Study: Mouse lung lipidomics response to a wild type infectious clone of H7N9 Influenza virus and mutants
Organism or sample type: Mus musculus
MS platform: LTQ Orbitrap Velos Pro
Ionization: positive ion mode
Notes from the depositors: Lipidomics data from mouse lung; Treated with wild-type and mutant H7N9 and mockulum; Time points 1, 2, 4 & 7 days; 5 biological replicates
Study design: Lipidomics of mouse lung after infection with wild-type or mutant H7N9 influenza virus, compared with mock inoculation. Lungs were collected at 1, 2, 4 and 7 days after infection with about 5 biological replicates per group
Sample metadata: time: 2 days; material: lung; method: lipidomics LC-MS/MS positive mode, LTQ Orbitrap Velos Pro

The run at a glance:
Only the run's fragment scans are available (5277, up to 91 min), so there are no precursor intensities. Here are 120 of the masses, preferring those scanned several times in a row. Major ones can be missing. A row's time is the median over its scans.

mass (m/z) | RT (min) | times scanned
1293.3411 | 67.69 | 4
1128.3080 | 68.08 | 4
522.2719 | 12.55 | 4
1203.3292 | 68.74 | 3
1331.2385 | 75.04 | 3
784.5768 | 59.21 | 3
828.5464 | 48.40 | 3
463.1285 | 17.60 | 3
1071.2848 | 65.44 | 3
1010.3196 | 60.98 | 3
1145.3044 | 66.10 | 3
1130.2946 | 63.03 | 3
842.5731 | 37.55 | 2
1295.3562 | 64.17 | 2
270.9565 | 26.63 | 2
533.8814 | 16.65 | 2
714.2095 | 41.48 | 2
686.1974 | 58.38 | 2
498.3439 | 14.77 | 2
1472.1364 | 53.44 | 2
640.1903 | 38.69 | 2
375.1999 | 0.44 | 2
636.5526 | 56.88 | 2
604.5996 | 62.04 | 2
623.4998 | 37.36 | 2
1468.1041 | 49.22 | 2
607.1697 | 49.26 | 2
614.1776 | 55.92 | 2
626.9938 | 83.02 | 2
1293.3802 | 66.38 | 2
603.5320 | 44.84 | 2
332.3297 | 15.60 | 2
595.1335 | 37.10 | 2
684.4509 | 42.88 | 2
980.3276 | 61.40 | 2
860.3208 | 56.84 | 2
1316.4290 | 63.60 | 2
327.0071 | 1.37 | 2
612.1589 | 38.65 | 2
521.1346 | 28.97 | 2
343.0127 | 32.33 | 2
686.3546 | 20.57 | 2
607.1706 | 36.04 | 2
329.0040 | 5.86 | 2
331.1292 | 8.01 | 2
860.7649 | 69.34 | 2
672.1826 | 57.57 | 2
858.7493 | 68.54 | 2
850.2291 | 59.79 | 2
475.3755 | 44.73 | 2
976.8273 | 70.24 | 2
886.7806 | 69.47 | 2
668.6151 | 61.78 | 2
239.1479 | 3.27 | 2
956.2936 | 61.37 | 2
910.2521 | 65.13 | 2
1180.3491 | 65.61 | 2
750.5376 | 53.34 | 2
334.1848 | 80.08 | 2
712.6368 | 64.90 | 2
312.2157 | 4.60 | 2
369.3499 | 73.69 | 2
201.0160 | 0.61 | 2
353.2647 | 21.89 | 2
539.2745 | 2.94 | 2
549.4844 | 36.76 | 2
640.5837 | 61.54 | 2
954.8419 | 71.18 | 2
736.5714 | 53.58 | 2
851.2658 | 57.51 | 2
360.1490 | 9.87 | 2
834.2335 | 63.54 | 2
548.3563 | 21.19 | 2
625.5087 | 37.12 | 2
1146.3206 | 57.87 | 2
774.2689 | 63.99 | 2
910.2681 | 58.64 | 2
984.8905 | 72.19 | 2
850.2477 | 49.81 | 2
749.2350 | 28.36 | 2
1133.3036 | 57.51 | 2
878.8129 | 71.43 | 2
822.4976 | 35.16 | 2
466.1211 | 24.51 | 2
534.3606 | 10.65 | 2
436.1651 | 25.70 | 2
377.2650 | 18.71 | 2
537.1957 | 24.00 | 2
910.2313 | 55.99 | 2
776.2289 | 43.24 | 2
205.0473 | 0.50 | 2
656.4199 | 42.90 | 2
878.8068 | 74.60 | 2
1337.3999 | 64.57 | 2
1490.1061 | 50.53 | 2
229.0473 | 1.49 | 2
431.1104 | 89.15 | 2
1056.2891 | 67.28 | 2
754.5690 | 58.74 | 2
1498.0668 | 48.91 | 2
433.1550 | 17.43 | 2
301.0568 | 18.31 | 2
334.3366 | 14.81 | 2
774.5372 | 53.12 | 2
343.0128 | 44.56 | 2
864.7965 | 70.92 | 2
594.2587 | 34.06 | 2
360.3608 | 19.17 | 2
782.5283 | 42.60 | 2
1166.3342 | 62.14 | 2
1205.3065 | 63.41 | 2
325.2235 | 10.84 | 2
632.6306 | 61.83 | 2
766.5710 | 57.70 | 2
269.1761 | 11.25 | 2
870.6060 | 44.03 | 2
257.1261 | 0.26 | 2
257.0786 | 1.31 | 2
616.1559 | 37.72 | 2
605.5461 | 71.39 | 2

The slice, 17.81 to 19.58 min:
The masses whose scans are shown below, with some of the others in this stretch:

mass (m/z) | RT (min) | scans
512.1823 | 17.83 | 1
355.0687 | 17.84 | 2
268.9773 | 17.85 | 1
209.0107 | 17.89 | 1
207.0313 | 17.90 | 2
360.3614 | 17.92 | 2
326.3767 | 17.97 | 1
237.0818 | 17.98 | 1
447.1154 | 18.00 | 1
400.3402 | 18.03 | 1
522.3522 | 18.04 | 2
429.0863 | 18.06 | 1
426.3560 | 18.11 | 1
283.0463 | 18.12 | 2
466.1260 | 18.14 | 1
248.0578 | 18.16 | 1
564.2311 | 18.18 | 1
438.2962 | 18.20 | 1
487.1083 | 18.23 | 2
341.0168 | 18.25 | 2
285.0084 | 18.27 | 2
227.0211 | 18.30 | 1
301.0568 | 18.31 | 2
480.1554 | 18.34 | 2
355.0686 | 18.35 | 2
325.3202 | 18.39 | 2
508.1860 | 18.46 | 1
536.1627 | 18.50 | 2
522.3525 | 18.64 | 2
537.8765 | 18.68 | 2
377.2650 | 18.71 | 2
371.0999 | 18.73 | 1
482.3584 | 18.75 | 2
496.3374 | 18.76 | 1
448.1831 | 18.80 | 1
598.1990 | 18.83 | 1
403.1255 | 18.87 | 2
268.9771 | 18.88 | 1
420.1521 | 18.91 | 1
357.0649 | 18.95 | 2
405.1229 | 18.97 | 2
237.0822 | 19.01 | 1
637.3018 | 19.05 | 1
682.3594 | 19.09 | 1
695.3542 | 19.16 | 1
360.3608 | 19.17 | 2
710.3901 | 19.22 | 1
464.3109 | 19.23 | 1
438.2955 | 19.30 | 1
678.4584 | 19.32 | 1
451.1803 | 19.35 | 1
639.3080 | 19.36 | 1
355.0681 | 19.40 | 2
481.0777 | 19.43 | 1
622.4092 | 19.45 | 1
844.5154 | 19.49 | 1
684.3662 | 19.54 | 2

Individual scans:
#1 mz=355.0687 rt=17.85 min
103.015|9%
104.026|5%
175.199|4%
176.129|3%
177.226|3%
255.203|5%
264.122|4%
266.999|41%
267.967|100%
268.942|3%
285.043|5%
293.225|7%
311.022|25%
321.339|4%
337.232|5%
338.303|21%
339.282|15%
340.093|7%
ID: Reads as siloxane background ion. A better scan would help confirm this. (p = 0.93)

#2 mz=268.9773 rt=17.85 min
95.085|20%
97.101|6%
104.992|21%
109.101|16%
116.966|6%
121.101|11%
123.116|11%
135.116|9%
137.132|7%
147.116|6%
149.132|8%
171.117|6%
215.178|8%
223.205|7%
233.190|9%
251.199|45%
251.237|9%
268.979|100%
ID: No confident match or formula.

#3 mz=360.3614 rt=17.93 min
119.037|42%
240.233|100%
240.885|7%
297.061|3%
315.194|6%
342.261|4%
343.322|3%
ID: Composition C25H46N+; not identified further. A better scan would help confirm this. Much of the strong signal is not assigned to this ion.

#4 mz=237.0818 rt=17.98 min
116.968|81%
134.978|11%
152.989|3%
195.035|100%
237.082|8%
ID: Reads as inorganic or metal-containing ion. (p = 0.93)

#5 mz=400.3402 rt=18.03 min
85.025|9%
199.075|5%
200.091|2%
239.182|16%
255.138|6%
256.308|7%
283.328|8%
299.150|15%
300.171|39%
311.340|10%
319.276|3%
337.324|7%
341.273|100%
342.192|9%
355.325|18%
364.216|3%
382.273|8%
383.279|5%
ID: Composition C23H46NO4+; not identified further. Much of the strong signal is not assigned to this ion.

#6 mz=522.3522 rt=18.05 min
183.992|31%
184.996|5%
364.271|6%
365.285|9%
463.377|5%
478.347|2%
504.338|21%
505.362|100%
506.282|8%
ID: Composition C26H53NO7P+; not identified further. A better scan would help confirm this. Much of the strong signal is not assigned to this ion.

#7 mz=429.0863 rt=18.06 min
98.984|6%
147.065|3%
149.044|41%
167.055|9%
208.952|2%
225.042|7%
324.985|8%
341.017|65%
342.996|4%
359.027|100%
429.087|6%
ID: Reads as siloxane background ion. (p = 0.95)

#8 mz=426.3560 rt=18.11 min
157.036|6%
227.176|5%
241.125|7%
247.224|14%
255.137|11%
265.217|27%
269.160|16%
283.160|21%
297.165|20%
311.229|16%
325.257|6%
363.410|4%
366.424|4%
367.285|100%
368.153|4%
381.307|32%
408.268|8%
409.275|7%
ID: Ion formula probably C25H48NO4+. A better scan would help confirm this.

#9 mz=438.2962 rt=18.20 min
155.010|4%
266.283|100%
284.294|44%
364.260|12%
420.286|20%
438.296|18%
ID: Fragments: 284.294 C18H38NO+, 266.283 C18H36N+. C21H44NO6P, seen as [M+H]+: LPE O-16:1. The chain is known only by its carbons and double bonds.

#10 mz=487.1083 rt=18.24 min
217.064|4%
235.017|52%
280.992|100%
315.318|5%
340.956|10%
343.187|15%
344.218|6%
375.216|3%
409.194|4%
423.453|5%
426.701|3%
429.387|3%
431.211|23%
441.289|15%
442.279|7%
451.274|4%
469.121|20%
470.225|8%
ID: Ranked ion formulas (unconfirmed): C21H29BrKN4O2+ 0.52. Top candidate: [M+K]+ of C21H29BrN4O2. If C21H29BrKN4O2+: assigned ions: 343.187 C17H28KN4O+, 340.956 C15H11BrKO2+.

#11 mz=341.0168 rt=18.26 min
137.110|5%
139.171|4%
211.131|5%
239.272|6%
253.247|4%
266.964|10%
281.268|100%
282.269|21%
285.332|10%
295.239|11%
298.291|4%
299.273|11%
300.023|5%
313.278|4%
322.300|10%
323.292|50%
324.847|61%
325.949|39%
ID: Reads as inorganic or metal-containing ion. A better scan would help confirm this. (p = 0.78)

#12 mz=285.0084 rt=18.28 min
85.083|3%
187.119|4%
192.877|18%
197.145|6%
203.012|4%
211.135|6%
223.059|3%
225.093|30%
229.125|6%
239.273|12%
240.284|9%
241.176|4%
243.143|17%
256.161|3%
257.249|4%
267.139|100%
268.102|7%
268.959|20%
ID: Reads as inorganic or metal-containing ion. A better scan would help confirm this. (p = 0.78)

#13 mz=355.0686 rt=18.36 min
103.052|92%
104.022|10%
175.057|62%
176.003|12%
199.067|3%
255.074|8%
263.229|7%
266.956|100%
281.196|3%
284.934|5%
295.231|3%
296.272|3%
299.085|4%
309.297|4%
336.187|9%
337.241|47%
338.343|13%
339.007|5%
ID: Reads as siloxane background ion. A better scan would help confirm this. (p = 0.93)

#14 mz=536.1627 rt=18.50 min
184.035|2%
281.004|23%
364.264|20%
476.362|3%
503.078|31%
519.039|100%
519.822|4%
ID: Reads as siloxane background ion. A better scan would help confirm this. (p = 0.93)

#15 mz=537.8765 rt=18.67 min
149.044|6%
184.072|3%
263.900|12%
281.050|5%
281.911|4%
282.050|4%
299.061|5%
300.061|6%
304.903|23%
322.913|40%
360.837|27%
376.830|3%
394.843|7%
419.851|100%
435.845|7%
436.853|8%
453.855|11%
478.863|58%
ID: Reads as inorganic or metal-containing ion. (p = 0.80)

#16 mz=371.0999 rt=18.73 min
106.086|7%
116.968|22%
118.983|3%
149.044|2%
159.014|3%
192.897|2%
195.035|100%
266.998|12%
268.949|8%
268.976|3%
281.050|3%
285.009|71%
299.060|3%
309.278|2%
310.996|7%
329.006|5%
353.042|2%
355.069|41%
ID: Reads as siloxane background ion. (p = 0.95)

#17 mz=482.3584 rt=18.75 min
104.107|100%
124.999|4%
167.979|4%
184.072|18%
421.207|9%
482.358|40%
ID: Ion formula probably C24H53NO6P+. The call may need more than this one scan. (p = 0.69)

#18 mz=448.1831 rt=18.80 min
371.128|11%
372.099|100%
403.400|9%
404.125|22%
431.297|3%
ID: Ranked ion formulas (unconfirmed): C25H26N3O5+ 0.09.

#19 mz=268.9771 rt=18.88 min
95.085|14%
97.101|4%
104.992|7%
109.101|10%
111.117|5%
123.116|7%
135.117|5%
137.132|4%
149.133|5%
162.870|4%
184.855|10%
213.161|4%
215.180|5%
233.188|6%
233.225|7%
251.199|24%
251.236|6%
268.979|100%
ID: Unknown.

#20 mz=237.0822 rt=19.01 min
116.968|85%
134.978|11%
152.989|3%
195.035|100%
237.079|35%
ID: Reads as inorganic or metal-containing ion. (p = 0.93)

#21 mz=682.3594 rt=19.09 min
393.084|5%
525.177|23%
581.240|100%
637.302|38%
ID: Losses from the precursor: C2H7N to 637.302. Ranked ion formulas (unconfirmed): C31H56NO15+ 0.65. If C31H56NO15+: assigned product ions: 637.302 C29H49O15+, 581.240 C25H41O15+, 525.177 C21H33O15+, 393.084 C11H21O15+.

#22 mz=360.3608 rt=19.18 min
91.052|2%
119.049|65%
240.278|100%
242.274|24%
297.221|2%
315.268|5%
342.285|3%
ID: Composition C25H46N+; not identified further. A better scan would help confirm this. Much of the strong signal is not assigned to this ion.

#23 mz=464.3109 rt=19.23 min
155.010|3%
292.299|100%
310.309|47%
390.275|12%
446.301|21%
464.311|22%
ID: Lipid LPE O-18:2 (C23H46NO6P, [M+H]+); chains and positions are not fixed. (p = 0.95)

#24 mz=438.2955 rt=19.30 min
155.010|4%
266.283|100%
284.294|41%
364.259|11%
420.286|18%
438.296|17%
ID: Assigned product ions: 420.286 C21H43NO5P+, 364.259 C18H39NO4P+, 284.294 C18H38NO+, 266.283 C18H36N+, 155.010 C3H8O5P+. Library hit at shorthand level: LPE O-16:1 | C21H44NO6P | [M+H]+.

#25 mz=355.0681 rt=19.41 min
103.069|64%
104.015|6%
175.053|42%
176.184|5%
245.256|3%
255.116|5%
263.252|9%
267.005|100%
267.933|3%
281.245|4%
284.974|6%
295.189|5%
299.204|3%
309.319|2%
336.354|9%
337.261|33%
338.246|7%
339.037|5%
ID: Reads as siloxane background ion. A better scan would help confirm this. (p = 0.93)

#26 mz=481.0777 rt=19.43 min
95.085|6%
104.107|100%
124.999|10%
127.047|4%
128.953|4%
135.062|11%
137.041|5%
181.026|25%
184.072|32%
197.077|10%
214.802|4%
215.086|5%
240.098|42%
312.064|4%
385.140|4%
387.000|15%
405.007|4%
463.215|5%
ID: By mass alone: 104.107 C5H14NO+, 95.085 C7H11+. Commonly read as 104.107 (choline), though other structures fit.

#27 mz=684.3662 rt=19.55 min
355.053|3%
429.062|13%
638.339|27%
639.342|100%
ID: Reads as siloxane background ion. A better scan would help confirm this. (p = 0.93)

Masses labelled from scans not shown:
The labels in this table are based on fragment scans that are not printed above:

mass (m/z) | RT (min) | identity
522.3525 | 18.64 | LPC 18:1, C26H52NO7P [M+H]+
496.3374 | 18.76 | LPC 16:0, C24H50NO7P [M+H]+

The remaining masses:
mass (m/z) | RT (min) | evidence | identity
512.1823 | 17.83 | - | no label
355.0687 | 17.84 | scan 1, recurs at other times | probably a siloxane background ion (perhaps background, or a peak's tail)
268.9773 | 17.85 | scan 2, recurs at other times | no label (perhaps background, or a peak's tail)
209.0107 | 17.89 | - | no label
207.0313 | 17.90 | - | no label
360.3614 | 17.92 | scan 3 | probably C25H46N+ (the spectrum may be mixed)
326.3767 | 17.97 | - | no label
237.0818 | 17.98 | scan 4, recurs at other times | probably an inorganic or metal-containing ion (perhaps background, or a peak's tail)
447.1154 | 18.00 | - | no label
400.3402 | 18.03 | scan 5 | probably C23H46NO4+ (the spectrum may be mixed)
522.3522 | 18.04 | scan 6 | probably C26H53NO7P+ (the spectrum may be mixed)
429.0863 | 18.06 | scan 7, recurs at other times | probably a siloxane background ion (perhaps background, or a peak's tail)
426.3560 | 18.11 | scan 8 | tentatively C25H48NO4+
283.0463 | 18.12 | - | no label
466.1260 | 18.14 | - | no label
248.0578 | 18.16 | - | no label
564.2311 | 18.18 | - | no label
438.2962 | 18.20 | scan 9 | putatively LPE O-16:1, C21H44NO6P [M+H]+
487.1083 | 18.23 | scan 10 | no label
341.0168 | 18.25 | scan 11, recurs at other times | probably an inorganic or metal-containing ion (perhaps background, or a peak's tail)
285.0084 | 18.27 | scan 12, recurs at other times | probably an inorganic or metal-containing ion (perhaps background, or a peak's tail)
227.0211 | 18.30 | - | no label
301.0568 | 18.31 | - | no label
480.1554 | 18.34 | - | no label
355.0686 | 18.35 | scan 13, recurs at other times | probably a siloxane background ion (perhaps background, or a peak's tail)
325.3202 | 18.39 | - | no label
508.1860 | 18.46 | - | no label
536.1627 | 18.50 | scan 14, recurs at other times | probably a siloxane background ion (perhaps background, or a peak's tail)
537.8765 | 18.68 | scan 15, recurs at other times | probably an inorganic or metal-containing ion (perhaps background, or a peak's tail)
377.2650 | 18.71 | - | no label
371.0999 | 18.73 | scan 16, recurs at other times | probably a siloxane background ion (perhaps background, or a peak's tail)
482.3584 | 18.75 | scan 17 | tentatively C24H53NO6P+
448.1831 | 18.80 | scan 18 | no label
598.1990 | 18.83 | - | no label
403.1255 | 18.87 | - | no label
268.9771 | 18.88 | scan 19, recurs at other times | no label (perhaps background, or a peak's tail)
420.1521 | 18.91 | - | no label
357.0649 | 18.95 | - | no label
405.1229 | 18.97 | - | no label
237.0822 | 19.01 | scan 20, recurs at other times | probably an inorganic or metal-containing ion (perhaps background, or a peak's tail)
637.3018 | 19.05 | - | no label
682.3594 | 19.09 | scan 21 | no label
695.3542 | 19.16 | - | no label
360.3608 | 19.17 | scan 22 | probably C25H46N+ (the spectrum may be mixed)
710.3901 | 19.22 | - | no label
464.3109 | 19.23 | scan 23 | LPE O-18:2, C23H46NO6P [M+H]+
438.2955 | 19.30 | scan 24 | putatively LPE O-16:1, C21H44NO6P [M+H]+
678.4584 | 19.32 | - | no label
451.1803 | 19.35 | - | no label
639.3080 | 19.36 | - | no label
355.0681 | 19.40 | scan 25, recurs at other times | probably a siloxane background ion (perhaps background, or a peak's tail)
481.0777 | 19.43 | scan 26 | no label
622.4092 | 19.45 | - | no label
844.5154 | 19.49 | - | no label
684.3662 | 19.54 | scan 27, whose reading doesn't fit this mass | no label